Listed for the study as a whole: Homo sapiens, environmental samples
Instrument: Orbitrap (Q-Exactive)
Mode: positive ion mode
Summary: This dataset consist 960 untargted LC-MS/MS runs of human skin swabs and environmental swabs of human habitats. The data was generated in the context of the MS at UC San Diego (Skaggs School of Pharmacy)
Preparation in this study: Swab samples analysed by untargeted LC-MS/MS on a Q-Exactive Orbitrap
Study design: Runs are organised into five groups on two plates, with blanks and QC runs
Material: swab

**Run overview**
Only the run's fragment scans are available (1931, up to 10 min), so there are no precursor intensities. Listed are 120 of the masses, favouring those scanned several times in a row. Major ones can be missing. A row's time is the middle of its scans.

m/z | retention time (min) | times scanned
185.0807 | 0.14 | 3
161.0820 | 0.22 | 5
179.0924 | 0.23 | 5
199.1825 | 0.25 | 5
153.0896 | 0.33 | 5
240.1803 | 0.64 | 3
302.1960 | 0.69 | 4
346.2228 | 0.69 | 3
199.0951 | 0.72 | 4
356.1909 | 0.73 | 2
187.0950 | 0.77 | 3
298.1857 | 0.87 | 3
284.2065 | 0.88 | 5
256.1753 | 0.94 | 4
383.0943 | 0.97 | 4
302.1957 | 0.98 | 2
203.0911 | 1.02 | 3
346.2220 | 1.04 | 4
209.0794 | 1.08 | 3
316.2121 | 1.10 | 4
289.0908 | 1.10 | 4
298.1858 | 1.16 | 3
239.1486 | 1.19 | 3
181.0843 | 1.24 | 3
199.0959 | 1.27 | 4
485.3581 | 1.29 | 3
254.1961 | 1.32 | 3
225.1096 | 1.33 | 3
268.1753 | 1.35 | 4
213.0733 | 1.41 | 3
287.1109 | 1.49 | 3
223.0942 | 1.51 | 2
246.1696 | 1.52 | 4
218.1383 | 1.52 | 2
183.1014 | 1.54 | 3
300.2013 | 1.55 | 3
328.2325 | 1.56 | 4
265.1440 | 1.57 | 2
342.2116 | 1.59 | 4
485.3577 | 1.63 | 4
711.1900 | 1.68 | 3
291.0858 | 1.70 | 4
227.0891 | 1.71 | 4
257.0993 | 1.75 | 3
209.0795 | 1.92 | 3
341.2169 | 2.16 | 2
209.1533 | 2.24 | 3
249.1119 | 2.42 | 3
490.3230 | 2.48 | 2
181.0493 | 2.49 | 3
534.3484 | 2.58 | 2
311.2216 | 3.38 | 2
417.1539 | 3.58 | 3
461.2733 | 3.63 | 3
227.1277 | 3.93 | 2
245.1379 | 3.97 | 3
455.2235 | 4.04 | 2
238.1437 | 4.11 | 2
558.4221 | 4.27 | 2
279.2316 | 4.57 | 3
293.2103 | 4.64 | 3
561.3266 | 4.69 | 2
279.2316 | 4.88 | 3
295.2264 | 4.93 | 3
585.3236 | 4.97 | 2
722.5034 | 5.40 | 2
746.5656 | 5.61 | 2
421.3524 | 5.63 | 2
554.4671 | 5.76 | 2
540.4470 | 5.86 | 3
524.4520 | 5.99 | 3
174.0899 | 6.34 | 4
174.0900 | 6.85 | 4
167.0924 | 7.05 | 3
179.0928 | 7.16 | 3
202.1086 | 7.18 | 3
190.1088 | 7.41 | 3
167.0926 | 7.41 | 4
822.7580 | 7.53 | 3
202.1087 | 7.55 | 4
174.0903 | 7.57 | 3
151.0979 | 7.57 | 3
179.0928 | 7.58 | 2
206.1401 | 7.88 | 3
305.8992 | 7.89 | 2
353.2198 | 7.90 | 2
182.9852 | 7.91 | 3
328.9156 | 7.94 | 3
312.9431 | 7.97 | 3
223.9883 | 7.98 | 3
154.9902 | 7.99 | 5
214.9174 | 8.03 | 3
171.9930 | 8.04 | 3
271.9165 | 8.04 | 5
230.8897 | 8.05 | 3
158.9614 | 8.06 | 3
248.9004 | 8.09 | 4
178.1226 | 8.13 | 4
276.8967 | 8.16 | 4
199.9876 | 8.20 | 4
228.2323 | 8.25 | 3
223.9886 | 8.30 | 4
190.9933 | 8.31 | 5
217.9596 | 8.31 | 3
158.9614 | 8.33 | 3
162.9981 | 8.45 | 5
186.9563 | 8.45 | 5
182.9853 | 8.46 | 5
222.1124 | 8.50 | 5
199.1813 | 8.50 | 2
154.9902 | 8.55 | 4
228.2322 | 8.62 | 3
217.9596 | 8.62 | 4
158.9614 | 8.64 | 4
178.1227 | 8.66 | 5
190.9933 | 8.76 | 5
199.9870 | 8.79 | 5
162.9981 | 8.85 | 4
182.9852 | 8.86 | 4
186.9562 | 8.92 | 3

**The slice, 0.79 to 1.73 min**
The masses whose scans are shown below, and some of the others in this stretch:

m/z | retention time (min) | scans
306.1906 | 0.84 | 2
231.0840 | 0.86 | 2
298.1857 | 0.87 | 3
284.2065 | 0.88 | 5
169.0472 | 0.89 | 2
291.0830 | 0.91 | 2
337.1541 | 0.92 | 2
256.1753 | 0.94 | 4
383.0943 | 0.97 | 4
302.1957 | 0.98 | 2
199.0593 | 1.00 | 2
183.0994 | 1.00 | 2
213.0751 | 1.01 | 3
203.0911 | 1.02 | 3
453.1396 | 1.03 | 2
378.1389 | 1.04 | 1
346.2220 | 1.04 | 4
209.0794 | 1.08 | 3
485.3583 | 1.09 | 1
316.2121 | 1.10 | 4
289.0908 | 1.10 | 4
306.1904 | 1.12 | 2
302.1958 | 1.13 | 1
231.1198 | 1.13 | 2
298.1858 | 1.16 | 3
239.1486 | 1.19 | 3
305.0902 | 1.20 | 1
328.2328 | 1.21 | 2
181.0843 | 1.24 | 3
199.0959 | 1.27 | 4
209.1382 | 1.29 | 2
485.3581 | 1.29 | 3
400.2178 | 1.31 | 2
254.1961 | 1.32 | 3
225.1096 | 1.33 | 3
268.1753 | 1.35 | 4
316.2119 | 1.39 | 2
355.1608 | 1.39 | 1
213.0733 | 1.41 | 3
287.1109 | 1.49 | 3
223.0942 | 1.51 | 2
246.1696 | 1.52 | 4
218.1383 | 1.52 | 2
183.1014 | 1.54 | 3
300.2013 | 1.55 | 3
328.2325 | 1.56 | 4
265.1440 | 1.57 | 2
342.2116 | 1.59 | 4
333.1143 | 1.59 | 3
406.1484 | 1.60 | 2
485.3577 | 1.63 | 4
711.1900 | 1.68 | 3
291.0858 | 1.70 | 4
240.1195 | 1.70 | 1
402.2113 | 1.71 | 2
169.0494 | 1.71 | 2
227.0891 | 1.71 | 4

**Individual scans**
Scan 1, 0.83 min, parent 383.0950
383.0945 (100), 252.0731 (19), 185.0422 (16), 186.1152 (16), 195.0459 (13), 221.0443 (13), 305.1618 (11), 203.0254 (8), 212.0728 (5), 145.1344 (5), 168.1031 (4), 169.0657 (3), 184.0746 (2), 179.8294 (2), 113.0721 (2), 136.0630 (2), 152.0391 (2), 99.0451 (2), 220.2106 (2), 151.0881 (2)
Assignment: Ion formula C15H20NaO10+; adduct and structure open. A better scan would help confirm this.

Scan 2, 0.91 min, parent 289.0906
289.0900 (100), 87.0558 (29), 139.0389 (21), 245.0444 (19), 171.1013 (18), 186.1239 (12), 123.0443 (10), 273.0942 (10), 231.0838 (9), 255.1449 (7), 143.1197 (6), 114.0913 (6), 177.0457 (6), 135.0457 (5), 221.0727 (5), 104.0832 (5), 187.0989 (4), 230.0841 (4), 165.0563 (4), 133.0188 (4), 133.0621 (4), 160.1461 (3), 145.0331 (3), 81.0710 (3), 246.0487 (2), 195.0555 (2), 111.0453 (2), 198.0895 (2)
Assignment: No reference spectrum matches. No formula scored well. Low-mass fragments fit 123.0443 C7H7O2+, 114.0913 C6H12NO+, 87.0558 C3H7N2O+.

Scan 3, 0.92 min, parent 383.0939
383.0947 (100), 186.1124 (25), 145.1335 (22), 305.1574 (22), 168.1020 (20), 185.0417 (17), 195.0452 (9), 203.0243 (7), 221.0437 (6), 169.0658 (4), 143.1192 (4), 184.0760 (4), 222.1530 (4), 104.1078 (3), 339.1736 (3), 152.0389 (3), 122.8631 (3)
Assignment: Best ion formula, uncertain: C15H20NaO10+.

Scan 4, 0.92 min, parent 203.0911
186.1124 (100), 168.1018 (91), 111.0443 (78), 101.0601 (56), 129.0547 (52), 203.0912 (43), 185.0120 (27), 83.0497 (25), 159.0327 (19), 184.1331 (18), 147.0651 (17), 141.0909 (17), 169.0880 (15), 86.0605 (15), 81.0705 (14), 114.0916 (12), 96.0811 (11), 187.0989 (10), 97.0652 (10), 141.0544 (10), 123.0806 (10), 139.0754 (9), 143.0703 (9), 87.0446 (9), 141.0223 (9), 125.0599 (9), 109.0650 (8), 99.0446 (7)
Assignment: Ion formula C9H15O5+; adduct and structure open. A better scan would help confirm this.

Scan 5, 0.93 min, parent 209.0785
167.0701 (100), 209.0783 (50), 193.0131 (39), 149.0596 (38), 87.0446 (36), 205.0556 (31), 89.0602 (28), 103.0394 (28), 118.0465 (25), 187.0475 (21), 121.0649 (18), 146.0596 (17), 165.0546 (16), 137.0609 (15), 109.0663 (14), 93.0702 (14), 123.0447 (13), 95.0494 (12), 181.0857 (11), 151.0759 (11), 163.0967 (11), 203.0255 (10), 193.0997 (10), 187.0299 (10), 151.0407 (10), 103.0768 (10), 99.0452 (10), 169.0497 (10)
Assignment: Ion formula C9H14NaO4+; adduct and structure open. This ion alone may not settle the call. Confidence 0.93.
Peak assignments:
  87.0446 = C4H7O2+
  89.0602 = C4H9O2+
  93.0702 = C7H9+
  95.0494 = C6H7O+
  103.0394 = C4H7O3+
  121.0649 = C8H9O+
  123.0447 = C7H7O2+
  137.0609 = C8H9O2+
  149.0596 = C9H9O2+
  151.0759 = C9H11O2+
  167.0701 = C9H11O3+
  209.0783 = C9H14NaO4+ (precursor)

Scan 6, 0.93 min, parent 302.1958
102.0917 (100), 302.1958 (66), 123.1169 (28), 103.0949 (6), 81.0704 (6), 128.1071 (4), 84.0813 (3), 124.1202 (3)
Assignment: Tentatively CC1(C)CC(OC(=O)CCC(=O)O)CC(C)(C)N1CCO (C15H27NO5, [M+H]+). Confidence 0.66.
Candidates for C15H27NO5 [M+H]+, with the chance of each:
  CC1(C)CC(OC(=O)CCC(=O)O)CC(C)(C)N1CCO (66%)
  CC1(C)CC(O)CC(C)(C)N1CCOC(=O)CCC(=O)O (5%)
  CCON1C(C)(C)CC(OC(=O)CCC(=O)O)CC1(C)C (4%)
  CC(O)N1C(C)(C)CC(OC(=O)CCC(=O)O)CC1(C)C (3%)
  other (22%)
Peak assignments:
  81.0704 = C6H9+
  102.0917 = C5H12NO+
  123.1169 = C9H15+
  302.1958 = C15H28NO5+ (precursor)

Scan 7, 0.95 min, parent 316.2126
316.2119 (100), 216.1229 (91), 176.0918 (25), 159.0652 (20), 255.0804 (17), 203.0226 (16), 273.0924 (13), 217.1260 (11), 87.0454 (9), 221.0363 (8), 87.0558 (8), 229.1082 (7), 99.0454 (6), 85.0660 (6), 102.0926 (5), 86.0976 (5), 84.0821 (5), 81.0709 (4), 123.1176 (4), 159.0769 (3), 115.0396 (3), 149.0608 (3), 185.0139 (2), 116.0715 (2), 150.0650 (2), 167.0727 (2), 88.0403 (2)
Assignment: Likely formula C16H29NO5 ([M+H]+, ion C16H30NO5+). A better scan would help confirm this. Confidence 0.85.
Candidates for C16H29NO5 [M+H]+, with the chance of each:
  COC(=O)CCC(=O)OCCN1C(C)(C)CC(O)CC1(C)C (40%)
  C=C(CC(=O)OC)OOCCN1C(C)(C)CC(O)CC1(C)C (5%)
  COC(=O)CCC(=O)OCCN1C(C)(C)CCC(O)C1(C)C (3%)
  other (52%)
Peak assignments:
  81.0709 = C6H9+
  123.1176 = C9H15+
  159.0652 = C7H11O4+
  176.0918 = C7H14NO4+
  216.1229 = C10H18NO4+
  229.1082 = C11H17O5+ loss of C5H13N
  316.2119 = C16H30NO5+ (precursor)

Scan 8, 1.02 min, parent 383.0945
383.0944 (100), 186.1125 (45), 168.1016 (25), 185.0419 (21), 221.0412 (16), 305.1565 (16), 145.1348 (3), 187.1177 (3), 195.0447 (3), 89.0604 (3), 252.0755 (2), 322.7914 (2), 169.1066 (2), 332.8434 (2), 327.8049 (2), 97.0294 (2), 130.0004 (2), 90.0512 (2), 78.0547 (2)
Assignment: Likely formula C15H20O10 ([M+Na]+, ion C15H20NaO10+).

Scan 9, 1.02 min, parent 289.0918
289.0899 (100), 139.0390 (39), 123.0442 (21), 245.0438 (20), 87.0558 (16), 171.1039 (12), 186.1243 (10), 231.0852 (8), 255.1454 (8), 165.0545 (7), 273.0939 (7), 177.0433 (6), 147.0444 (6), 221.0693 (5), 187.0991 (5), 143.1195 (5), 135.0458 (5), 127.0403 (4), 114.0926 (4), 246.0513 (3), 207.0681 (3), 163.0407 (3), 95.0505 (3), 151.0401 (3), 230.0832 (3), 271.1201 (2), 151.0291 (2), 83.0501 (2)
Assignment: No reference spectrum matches. No formula scored well. Low-mass fragments fit 139.0390 C7H7O3+, 123.0442 C7H7O2+, 87.0558 C3H7N2O+.

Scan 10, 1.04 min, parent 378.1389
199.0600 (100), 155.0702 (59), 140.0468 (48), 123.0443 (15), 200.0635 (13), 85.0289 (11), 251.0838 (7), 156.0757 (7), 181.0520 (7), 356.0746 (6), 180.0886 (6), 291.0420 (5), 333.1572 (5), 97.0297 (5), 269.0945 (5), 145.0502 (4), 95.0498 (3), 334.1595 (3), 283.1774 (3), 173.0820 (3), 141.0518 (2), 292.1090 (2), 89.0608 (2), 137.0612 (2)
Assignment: Appears at about the same time as scan 8, and the two masses fit one molecule, C15H20O10, as [M+Na]+ there and [M+NH4]+ here. [M+NH4]+ of C15H20O10: Glucosyringic acid, COc1cc(C(=O)O)cc(OC)c1OC1OC(CO)C(O)C(O)C1O, or an isomer much like it. Confidence 0.93.
Candidates for C15H20O10 [M+NH4]+, with the chance of each:
  Glucosyringic acid, COc1cc(C(=O)O)cc(OC)c1OC1OC(CO)C(O)C(O)C1O (40%)
  Benzoic acid + 1O, 2MeO, O-Hex, COc1cc(C(=O)OC2OC(CO)C(O)C(O)C2O)cc(OC)c1O (12%)
  other (48%)
Peak assignments:
  85.0289 = C4H5O2+
  123.0443 = C7H7O2+
  140.0468 = C7H8O3+•
  155.0702 = C8H11O3+
  199.0600 = C9H11O5+

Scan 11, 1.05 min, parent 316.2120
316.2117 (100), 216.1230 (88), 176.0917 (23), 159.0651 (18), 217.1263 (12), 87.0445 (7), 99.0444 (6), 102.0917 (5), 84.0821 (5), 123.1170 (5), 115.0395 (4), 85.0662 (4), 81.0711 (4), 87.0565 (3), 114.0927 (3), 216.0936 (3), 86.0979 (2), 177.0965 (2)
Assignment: Tentatively COC(=O)CCC(=O)OCCN1C(C)(C)CC(O)CC1(C)C (C16H29NO5, [M+H]+). Confidence 0.64.
Candidates for C16H29NO5 [M+H]+, with the chance of each:
  COC(=O)CCC(=O)OCCN1C(C)(C)CC(O)CC1(C)C (64%)
  C=C(CC(=O)OC)OOCCN1C(C)(C)CC(O)CC1(C)C (6%)
  COC(=O)CCC(=O)OCCN1C(C)(C)CCC(O)C1(C)C (3%)
  other (27%)
Peak assignments:
  87.0445 = C4H7O2+
  99.0444 = C5H7O2+
  102.0917 = C5H12NO+
  115.0395 = C5H7O3+
  123.1170 = C9H15+
  159.0651 = C7H11O4+
  176.0917 = C7H14NO4+
  216.1230 = C10H18NO4+
  316.2117 = C16H30NO5+ (precursor)

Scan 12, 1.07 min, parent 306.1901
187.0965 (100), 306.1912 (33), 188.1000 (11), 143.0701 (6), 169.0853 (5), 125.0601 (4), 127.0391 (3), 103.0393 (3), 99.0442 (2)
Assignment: Best ion formula, uncertain: C12H29NNaO6+. This ion alone may not settle the call. Confidence 0.77.
Peak assignments:
  143.0701 = C7H11O3+
  169.0853 = C9H13O3+
  187.0965 = C9H15O4+
  306.1912 = C12H29NNaO6+ (precursor)

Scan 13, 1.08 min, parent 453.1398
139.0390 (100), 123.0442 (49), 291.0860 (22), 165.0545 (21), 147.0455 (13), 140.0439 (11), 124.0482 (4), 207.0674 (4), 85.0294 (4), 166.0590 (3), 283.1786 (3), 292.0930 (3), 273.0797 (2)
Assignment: Tentatively Catechin 7-O-glucopyranoside, OCC1OC(Oc2cc(O)c3c(c2)OC(c2ccc(O)c(O)c2)C(O)C3)C(O)C(O)C1O or a related isomer (C21H24O11, [M+H]+). Confidence 0.50.
Peak assignments:
  123.0442 = C7H7O2+
  139.0390 = C7H7O3+
  165.0545 = C9H9O3+
  291.0860 = C15H15O6+

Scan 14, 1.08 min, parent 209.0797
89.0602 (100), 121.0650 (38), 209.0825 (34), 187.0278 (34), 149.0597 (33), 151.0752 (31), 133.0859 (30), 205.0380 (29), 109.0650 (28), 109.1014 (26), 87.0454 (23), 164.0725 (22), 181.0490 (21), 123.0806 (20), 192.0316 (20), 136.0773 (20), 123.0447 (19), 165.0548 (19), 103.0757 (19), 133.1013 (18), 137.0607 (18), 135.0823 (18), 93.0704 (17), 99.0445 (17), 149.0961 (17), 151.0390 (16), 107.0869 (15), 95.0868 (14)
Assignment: Best ion formula, uncertain: C11H13O4+.

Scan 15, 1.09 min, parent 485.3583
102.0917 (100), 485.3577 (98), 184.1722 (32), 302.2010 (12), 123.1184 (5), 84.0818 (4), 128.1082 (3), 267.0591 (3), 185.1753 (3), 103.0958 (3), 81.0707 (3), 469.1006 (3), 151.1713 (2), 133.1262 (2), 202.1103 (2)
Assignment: Likely formula C26H48N2O6 ([M+H]+, ion C26H49N2O6+). A better scan would help confirm this. Confidence 0.71.
Candidates for C26H48N2O6 [M+H]+, with the chance of each:
  CC1(C)CC(OC(=O)CCC(=O)OC2CC(C)(C)N(CCO)C(C)(C)C2)CC(C)(C)N1CCO (18%)
  CC(O)N1C(C)(C)CC(OC(=O)CCC(=O)OC2CC(C)(C)N(C(C)O)C(C)(C)C2)CC1(C)C (4%)
  other (78%)
Peak assignments:
  102.0917 = C5H12NO+
  485.3577 = C26H49N2O6+ (precursor)

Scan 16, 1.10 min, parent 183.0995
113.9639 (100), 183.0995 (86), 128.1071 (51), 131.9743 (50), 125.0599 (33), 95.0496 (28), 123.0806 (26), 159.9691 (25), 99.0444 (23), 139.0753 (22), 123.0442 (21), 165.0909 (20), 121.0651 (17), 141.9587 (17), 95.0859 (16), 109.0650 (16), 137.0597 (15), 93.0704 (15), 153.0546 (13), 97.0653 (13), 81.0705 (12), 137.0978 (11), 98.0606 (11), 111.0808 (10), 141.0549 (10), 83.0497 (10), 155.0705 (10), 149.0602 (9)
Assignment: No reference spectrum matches. No formula scored well. Low-mass fragments fit 125.0599 C7H9O2+, 123.0442 C7H7O2+, 111.0808 C7H11O+, 109.0650 C7H9O+.

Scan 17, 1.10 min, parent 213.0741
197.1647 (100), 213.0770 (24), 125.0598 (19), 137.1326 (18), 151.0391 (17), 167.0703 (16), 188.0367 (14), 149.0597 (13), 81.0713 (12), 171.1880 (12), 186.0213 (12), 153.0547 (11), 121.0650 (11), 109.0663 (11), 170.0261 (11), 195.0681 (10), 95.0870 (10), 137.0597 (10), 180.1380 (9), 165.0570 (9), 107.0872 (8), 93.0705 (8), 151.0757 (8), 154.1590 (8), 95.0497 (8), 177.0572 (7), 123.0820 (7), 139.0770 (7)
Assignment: Best ion formula, uncertain: C8H14NaO5+. This spectrum alone may not be enough to confirm it. Much of the strong signal is not assigned to this ion.

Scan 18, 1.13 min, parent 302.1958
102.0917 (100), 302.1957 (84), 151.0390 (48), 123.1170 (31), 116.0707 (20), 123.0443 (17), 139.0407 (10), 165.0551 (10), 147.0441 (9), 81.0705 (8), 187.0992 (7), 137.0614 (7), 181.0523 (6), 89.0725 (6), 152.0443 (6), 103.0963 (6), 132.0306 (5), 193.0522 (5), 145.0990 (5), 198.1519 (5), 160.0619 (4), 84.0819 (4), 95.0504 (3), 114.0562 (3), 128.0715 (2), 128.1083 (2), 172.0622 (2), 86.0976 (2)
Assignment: Tentatively CC1(C)CC(OC(=O)CCC(=O)O)CC(C)(C)N1CCO (C15H27NO5, [M+H]+). Confidence 0.69.
Candidates for C15H27NO5 [M+H]+, with the chance of each:
  CC1(C)CC(OC(=O)CCC(=O)O)CC(C)(C)N1CCO (69%)
  other (31%)
Peak assignments:
  81.0705 = C6H9+
  102.0917 = C5H12NO+
  116.0707 = C5H10NO2+
  123.0443 = C7H7O2+
  123.1170 = C9H15+
  147.0441 = C9H7O2+
  151.0390 = C8H7O3+
  165.0551 = C9H9O3+
  302.1957 = C15H28NO5+ (precursor)

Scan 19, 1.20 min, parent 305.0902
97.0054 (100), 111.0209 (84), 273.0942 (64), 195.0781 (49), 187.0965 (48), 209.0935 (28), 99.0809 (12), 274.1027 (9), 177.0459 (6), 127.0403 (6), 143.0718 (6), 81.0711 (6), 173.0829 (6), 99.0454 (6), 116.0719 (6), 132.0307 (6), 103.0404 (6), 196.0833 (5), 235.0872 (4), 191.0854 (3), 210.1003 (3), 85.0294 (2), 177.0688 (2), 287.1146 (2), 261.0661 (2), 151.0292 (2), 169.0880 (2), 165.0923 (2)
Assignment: Best ion formula, uncertain: C9H23O7P2+. Confidence 0.65.
Peak assignments:
  97.0054 = CH6O3P+
  99.0809 = C6H11O+
  111.0209 = C2H8O3P+
  187.0965 = C9H15O4+
  195.0781 = C7H16O4P+
  209.0935 = C8H18O4P+ loss of CH5O3P

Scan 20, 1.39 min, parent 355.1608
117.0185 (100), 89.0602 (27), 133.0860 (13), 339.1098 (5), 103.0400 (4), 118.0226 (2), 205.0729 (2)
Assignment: Best ion formula, uncertain: C14H27O10+. This ion alone may not settle the call. Confidence 0.61.
Peak assignments:
  89.0602 = C4H9O2+
  103.0400 = C4H7O3+
  117.0185 = C4H5O4+

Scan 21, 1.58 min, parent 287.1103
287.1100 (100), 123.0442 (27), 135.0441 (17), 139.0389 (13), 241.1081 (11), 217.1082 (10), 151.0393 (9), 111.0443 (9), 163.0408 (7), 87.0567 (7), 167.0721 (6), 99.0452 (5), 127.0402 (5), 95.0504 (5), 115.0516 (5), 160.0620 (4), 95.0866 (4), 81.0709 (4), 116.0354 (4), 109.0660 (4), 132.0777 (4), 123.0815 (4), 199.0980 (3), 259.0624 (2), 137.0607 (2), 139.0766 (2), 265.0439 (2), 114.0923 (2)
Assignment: Best ion formula, uncertain: C11H20NaO7+. A better scan would help confirm this. Confidence 0.76.
Peak assignments:
  81.0709 = C6H9+
  95.0866 = C7H11+
  99.0452 = C5H7O2+
  111.0443 = C6H7O2+
  123.0442 = C7H7O2+
  123.0815 = C8H11O+
  135.0441 = C8H7O2+
  137.0607 = C8H9O2+
  139.0389 = C7H7O3+
  151.0393 = C8H7O3+
  217.1082 = C10H17O5+ loss of CH3NaO2
  287.1100 = C11H20NaO7+ (precursor)

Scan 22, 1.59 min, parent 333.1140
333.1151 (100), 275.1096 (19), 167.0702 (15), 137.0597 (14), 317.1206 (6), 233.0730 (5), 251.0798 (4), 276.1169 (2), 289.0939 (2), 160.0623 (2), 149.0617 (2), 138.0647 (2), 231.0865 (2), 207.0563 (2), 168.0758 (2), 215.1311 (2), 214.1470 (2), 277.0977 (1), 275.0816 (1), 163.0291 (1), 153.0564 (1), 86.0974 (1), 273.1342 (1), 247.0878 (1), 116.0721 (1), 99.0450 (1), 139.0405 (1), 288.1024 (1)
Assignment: Best ion formula, uncertain: C12H22NaO9+. A better scan would help confirm this. Confidence 0.52.
Peak assignments:
  137.0597 = C8H9O2+
  167.0702 = C9H11O3+
  231.0865 = C10H15O6+
  275.1096 = C10H20NaO7+ loss of C2H2O2
  333.1151 = C12H22NaO9+ (precursor)

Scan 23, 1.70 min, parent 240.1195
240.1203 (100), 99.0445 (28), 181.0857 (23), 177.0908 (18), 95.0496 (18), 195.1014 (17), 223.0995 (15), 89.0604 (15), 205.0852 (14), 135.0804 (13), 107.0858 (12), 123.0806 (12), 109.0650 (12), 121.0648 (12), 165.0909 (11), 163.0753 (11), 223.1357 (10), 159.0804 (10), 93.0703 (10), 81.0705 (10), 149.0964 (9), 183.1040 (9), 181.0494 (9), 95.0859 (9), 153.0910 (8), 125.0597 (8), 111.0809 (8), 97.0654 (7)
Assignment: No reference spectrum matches. No formula scored well. Low-mass fragments fit 111.0809 C7H11O+, 99.0445 C5H7O2+, 97.0654 C6H9O+, 95.0859 C7H11+, 89.0604 C4H9O2+, 81.0705 C6H9+.

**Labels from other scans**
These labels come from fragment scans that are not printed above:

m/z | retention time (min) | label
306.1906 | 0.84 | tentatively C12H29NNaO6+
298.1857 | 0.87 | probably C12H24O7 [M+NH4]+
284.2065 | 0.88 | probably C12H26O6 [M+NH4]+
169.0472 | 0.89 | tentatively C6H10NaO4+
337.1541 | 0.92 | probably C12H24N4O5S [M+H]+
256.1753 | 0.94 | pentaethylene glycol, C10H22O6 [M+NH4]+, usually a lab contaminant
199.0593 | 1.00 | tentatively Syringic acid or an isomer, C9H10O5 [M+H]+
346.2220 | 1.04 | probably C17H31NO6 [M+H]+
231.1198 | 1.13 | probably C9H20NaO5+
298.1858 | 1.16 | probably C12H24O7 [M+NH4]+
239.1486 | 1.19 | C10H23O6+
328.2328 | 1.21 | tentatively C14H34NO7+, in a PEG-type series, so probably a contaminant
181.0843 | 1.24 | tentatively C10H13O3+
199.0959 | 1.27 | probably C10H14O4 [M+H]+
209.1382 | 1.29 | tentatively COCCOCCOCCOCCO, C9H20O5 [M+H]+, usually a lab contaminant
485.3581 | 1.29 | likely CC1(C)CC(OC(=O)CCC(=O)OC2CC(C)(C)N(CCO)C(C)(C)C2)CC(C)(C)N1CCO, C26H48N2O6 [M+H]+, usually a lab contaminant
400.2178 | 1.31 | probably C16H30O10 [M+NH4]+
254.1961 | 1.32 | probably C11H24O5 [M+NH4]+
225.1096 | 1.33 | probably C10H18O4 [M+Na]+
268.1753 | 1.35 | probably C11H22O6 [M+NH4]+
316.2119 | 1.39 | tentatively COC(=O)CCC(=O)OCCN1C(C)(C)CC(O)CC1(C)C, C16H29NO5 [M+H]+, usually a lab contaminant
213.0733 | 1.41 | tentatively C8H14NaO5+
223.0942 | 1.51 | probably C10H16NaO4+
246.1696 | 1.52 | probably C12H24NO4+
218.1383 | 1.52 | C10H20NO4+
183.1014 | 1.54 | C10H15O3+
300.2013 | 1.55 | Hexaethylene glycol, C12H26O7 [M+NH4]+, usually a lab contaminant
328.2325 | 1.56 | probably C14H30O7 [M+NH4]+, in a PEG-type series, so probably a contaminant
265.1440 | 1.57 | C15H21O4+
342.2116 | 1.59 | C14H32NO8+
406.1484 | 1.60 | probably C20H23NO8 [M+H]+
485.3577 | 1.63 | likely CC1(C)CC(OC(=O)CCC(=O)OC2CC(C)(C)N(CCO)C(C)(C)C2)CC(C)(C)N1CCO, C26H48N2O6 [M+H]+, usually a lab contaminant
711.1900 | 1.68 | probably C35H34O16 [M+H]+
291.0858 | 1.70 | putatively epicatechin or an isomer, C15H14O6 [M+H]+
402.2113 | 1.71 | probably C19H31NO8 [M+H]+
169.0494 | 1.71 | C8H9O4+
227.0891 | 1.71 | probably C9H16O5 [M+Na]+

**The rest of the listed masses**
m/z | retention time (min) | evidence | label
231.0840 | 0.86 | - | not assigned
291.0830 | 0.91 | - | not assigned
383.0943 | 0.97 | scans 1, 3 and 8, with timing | probably [M+Na]+ of the molecule that gives 378.1389 (Glucosyringic acid or an isomer)
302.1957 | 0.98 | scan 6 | tentatively CC1(C)CC(OC(=O)CCC(=O)O)CC(C)(C)N1CCO, C15H27NO5 [M+H]+, usually a lab contaminant
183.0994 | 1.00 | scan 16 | not assigned
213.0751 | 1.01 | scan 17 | tentatively C8H14NaO5+ (the spectrum may be mixed)
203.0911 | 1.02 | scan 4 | probably C9H15O5+
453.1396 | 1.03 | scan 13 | tentatively Catechin 7-O-glucopyranoside or an isomer, C21H24O11 [M+H]+
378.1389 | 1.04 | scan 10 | Glucosyringic acid or an isomer, C15H20O10 [M+NH4]+
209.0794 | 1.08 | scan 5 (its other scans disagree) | probably C9H14NaO4+
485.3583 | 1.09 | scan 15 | probably C26H48N2O6 [M+H]+
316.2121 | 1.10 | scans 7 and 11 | tentatively COC(=O)CCC(=O)OCCN1C(C)(C)CC(O)CC1(C)C, C16H29NO5 [M+H]+, usually a lab contaminant
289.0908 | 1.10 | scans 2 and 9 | not assigned
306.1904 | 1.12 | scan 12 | tentatively C12H29NNaO6+
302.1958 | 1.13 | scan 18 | tentatively CC1(C)CC(OC(=O)CCC(=O)O)CC(C)(C)N1CCO, C15H27NO5 [M+H]+, usually a lab contaminant
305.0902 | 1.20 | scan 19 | tentatively C9H23O7P2+
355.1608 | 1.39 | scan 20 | tentatively C14H27O10+
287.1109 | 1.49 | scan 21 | tentatively C11H20NaO7+
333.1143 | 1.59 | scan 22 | tentatively C12H22NaO9+
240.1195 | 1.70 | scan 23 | not assigned

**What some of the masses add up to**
- At 1.04 min, 2 masses probably come from one molecule, Glucosyringic acid or an isomer (C15H20O10): 378.1389 [M+NH4]+ and 383.0943 [M+Na]+.